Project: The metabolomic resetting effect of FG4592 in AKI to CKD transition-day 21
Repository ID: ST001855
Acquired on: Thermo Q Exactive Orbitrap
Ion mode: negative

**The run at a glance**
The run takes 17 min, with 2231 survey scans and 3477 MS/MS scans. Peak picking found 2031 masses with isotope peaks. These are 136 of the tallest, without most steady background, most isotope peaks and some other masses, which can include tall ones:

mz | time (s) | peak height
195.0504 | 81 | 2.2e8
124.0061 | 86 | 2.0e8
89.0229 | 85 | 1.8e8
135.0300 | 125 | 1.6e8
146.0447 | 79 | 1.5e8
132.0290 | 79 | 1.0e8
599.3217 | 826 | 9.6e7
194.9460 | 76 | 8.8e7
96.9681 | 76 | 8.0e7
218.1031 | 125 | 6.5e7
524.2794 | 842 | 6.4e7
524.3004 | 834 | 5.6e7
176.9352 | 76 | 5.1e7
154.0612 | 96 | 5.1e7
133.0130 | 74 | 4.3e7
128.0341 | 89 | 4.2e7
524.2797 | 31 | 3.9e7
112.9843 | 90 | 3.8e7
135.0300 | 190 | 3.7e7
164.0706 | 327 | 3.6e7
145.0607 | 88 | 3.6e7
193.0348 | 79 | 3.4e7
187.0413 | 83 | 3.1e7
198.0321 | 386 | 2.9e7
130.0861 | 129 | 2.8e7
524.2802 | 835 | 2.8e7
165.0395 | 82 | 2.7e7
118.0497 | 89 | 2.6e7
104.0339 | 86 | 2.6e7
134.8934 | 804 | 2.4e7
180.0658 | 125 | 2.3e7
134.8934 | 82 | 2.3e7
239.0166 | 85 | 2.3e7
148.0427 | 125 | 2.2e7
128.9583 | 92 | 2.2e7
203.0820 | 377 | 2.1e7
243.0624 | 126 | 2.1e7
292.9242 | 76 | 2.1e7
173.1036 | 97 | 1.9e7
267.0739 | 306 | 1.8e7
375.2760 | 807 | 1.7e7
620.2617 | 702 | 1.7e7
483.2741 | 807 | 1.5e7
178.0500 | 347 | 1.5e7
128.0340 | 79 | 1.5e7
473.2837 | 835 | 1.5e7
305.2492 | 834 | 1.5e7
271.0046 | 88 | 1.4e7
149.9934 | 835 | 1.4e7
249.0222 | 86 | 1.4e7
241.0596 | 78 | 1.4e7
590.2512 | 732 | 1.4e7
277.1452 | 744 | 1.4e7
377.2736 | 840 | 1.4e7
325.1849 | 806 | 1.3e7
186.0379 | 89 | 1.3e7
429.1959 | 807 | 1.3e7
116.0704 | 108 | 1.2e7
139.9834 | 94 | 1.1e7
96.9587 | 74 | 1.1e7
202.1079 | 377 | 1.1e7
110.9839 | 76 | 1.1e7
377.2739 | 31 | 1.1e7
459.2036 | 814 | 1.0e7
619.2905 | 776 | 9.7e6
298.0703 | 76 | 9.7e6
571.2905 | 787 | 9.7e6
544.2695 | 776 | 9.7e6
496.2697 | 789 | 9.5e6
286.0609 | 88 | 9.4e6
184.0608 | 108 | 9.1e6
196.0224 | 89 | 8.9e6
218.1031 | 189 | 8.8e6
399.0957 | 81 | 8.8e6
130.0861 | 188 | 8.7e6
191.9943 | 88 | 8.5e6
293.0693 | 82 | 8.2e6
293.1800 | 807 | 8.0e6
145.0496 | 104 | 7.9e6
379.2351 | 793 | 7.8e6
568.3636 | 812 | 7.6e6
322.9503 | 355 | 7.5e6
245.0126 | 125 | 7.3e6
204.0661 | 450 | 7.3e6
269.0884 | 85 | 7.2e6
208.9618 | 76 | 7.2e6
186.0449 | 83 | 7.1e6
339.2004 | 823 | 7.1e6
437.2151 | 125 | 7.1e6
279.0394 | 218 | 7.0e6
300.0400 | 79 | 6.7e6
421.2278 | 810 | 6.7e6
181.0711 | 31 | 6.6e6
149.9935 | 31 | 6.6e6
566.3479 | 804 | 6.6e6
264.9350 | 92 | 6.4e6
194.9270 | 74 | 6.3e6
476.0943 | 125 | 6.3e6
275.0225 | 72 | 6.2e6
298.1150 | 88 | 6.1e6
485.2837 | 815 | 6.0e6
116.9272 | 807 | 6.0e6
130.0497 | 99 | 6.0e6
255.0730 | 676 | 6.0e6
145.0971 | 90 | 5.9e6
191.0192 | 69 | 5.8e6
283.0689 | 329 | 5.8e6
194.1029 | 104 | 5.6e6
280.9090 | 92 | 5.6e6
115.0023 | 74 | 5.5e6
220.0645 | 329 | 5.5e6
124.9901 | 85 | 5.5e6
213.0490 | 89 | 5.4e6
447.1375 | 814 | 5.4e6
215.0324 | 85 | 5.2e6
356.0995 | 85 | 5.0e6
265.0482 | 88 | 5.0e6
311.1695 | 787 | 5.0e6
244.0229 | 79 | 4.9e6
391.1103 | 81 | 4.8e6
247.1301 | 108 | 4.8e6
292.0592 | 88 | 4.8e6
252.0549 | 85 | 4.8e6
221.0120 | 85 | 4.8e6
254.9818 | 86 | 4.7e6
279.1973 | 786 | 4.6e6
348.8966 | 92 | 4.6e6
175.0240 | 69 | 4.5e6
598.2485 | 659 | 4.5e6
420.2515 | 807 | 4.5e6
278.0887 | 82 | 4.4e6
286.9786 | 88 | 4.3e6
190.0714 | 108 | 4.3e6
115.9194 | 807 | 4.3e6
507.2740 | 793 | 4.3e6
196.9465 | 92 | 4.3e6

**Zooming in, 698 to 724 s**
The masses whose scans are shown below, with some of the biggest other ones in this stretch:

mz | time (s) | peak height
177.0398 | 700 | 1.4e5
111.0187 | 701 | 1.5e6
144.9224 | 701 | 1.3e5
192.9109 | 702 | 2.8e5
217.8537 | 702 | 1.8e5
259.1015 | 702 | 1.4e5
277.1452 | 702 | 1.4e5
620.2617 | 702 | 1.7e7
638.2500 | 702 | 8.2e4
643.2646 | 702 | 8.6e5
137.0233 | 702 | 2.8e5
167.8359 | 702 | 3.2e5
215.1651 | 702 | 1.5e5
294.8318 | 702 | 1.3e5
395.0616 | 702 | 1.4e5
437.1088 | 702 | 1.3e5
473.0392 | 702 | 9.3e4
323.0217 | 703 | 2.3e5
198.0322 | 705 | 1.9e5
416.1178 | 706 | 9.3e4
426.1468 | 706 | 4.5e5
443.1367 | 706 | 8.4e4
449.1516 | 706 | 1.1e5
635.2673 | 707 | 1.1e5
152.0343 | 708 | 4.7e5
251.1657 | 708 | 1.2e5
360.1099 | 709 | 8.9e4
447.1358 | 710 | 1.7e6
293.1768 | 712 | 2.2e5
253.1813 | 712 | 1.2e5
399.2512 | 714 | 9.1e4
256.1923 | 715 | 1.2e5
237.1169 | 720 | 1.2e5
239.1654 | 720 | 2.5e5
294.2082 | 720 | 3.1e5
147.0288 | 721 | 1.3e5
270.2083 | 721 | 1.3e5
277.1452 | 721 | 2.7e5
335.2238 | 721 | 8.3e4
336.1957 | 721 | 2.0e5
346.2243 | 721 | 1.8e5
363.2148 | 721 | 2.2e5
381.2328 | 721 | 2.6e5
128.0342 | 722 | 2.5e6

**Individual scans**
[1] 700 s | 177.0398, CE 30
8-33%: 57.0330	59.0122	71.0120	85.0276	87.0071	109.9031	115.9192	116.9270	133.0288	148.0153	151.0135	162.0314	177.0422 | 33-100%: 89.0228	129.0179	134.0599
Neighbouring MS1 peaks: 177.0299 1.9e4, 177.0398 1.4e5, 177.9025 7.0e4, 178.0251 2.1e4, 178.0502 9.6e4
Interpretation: Composition C6H9O6-; not identified further.
Peaks:
57.0330 C3H5O- (C3H4O5 lost)
59.0122 C2H3O2- (C4H6O4 lost)
71.0120 C3H3O2- (C3H6O4 lost)
85.0276 C4H5O2- (C2H4O4 lost)
87.0071 C3H3O3- (C3H6O3 lost)
89.0228 C3H5O3- (C3H4O3 lost)
129.0179 C5H5O4- (CH4O2 lost)

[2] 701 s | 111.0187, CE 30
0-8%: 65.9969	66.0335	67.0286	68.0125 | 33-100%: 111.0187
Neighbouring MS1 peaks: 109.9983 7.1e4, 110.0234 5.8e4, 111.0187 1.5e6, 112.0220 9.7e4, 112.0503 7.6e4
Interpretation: Likely formula C4H4N2O2 ([M-H]-, ion C4H3N2O2-).

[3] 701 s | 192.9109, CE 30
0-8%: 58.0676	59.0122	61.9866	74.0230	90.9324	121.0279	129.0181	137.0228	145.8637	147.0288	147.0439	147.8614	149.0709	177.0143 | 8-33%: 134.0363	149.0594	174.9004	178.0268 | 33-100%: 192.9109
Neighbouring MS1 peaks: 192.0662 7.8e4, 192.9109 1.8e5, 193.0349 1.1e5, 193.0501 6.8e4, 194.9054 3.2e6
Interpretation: Mass differences fit H2O to 174.9004. No formula scored well. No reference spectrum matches. The spectrum may be mixed.

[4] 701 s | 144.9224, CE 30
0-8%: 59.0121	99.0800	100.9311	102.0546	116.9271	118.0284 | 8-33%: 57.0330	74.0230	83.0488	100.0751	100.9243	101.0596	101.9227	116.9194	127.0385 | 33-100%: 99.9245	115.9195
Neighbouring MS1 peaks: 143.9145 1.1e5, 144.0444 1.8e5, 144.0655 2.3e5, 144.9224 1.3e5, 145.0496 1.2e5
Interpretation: Probably not a sample metabolite as such: iron adduct ion, FeC2HO4-. The spectrum may be mixed.

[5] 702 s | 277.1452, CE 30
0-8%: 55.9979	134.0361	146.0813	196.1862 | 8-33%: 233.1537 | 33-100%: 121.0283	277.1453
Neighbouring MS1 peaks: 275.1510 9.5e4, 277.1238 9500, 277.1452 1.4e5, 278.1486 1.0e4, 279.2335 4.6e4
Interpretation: Mass differences fit CO2 to 233.1537. Ranked ion formulas (unconfirmed): C16H21O4-, score 0.32. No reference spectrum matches.

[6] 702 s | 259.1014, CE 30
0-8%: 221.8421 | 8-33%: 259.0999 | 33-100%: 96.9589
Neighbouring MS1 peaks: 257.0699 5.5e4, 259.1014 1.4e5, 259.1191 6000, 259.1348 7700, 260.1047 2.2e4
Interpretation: Ranked ion formulas (unconfirmed): C12H19O4S-, score 0.24. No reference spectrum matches.

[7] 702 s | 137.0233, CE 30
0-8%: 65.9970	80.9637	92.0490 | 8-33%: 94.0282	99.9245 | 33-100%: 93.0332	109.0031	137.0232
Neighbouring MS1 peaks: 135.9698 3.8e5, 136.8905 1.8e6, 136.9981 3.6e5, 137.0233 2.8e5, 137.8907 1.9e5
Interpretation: Likely formula C7H6O3 ([M-H]-, ion C7H5O3-). The spectrum may be mixed.
Structure candidates for C7H6O3 [M-H]-, most likely first:
3-hydroxybenzoic acid, O=C(O)c1cccc(O)c1 23%
Salicylic acid, O=C(O)c1ccccc1O 12%
4-Hydroxybenzoic acid, O=C(O)c1ccc(O)cc1 7%
3-(furan-3-yl)prop-2-enoic acid, O=C(O)C=Cc1ccoc1 5%
none of these 53%
Peaks:
93.0332 C6H5O- (CO2 lost)
137.0232 C7H5O3- (precursor)

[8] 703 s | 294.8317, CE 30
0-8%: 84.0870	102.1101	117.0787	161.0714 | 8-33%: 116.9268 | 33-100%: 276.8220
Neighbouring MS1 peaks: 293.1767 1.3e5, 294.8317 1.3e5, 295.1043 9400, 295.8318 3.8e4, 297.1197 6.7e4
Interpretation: Likely inorganic or metal-containing ion.

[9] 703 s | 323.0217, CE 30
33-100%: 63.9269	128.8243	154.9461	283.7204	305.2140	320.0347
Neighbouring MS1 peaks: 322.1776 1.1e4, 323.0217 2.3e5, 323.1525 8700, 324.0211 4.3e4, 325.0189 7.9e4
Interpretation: Likely inorganic or metal-containing ion.

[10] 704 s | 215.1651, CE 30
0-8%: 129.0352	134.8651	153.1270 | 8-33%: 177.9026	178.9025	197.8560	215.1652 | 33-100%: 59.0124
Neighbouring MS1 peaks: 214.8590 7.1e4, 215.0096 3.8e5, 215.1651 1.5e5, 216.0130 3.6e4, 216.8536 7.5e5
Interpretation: Fragments with one fitting formula: 59.0124 C2H3O2-. Ranked ion formulas (unconfirmed): C12H23O3-, score 0.27. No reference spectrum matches. The spectrum may be mixed.

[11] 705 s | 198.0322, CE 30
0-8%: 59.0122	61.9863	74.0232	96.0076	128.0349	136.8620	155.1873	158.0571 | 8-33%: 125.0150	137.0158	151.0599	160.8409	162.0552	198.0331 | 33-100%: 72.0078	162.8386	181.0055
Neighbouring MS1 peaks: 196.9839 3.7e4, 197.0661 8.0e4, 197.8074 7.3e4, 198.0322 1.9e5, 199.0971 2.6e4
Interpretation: Likely formula C9H10ClNO2 ([M-H]-, ion C9H9ClNO2-). Class: Carboxylic acids and derivatives.
Structure candidates for C9H10ClNO2 [M-H]-, most likely first:
2-Chloro-phenylalanine, NC(Cc1ccccc1Cl)C(=O)O 29%
Fenclonine, NC(Cc1ccc(Cl)cc1)C(=O)O 28%
3-chloro-phenylalanine, NC(Cc1cccc(Cl)c1)C(=O)O 5%
none of these 38%
Peaks:
59.0122 C2H3O2- (C7H6ClN lost)
72.0078 C2H2NO2- (C7H7Cl lost)
74.0232 C2H4NO2- (C7H5Cl lost)
96.0076 C4H2NO2- (C5H7Cl lost)
125.0150 C7H6Cl- (C2H3NO2 lost)
137.0158 C8H6Cl- (CH3NO2 lost)
162.0552 C9H8NO2- (HCl lost)
181.0055 C9H6ClO2- (NH3 lost)
198.0331 C9H9ClNO2- (precursor)

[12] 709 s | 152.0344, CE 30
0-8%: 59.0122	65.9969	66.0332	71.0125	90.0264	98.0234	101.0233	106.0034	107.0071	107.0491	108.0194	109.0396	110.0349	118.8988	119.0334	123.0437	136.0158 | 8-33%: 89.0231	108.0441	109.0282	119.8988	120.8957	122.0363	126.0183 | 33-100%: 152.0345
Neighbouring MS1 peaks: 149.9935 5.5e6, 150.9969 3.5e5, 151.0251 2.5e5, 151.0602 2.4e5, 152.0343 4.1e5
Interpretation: Best ion formula, uncertain: C7H6NO3-.

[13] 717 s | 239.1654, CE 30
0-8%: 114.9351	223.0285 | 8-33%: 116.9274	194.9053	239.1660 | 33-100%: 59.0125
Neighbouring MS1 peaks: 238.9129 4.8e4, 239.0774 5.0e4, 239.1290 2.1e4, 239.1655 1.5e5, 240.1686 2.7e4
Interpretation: Fragments with one fitting formula: 59.0125 C2H3O2-. Ranked ion formulas (unconfirmed): C14H23O3-, score 0.31. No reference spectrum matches.

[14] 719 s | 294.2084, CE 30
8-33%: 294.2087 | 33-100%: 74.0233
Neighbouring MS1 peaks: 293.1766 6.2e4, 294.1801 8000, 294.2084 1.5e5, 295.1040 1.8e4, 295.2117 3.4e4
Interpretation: Fragments with one fitting formula: 74.0233 C2H4NO2-. Commonly read as 74.0233 (glycinate), though other structures fit. Ranked ion formulas (unconfirmed): C17H28NO3-, score 0.52. Top candidate: [M-H]- of C17H29NO3. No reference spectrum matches.

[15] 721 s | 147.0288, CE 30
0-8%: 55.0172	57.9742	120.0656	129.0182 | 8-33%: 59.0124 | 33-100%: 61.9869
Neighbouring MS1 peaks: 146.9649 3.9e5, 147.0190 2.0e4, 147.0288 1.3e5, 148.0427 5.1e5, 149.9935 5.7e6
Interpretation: Composition C5H7O5-; not identified further. Another ion of the same compound would help confirm this. Some main peaks are unassigned, so the spectrum may be mixed. The spectrum may be mixed.

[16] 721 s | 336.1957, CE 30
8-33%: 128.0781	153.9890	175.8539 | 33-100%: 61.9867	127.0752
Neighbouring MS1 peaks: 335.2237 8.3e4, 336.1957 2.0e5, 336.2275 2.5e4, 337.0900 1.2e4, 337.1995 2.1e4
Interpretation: Ranked ion formulas (unconfirmed): C14H30N3O4S-, score 0.50. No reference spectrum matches.

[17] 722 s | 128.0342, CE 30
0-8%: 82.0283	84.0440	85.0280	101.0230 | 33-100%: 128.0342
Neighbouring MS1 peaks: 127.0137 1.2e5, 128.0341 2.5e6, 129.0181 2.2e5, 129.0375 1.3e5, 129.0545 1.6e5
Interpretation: Composition C5H6NO3-; not identified further.
Peaks:
82.0283 C4H4NO- (CH2O2 lost)
84.0440 C4H6NO- (CO2 lost)
85.0280 C4H5O2- (HNCO lost)
101.0230 C4H5O3- (HCN lost)
128.0342 C5H6NO3- (precursor)

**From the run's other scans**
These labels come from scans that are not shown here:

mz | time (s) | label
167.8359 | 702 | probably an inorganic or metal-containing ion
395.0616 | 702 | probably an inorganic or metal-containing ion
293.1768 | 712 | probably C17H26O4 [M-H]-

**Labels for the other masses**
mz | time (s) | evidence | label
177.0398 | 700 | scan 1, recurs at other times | C6H9O6- (perhaps background, or a peak's tail)
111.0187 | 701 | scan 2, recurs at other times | probably C4H4N2O2 [M-H]- (perhaps background, or a peak's tail)
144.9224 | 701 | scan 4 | probably an iron adduct ion
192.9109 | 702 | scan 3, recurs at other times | unknown (perhaps background, or a peak's tail)
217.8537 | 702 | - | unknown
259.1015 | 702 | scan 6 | unknown
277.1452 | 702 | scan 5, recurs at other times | unknown (perhaps background, or a peak's tail)
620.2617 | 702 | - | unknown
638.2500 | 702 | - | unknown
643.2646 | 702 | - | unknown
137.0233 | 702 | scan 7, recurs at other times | probably C7H6O3 [M-H]- (the spectrum may be mixed) (perhaps background, or a peak's tail)
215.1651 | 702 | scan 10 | unknown
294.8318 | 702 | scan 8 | probably an inorganic or metal-containing ion
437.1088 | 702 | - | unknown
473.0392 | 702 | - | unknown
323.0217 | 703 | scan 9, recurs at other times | probably an inorganic or metal-containing ion (perhaps background, or a peak's tail)
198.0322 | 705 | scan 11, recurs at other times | probably C9H10ClNO2 [M-H]- (perhaps background, or a peak's tail)
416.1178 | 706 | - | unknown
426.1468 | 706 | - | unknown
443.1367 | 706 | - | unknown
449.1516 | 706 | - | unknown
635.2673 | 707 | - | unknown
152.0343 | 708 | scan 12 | tentatively C7H6NO3-
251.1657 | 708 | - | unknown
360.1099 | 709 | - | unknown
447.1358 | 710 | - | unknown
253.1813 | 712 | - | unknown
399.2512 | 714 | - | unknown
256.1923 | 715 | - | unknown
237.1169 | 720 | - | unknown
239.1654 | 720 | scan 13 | unknown
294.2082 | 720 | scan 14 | unknown
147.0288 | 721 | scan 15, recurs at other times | probably C5H7O5- (the spectrum may be mixed) (perhaps background, or a peak's tail)
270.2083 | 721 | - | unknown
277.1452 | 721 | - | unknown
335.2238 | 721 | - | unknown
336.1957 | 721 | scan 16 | unknown
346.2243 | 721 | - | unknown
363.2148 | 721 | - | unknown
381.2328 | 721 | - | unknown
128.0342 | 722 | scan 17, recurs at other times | C5H6NO3- (perhaps background, or a peak's tail)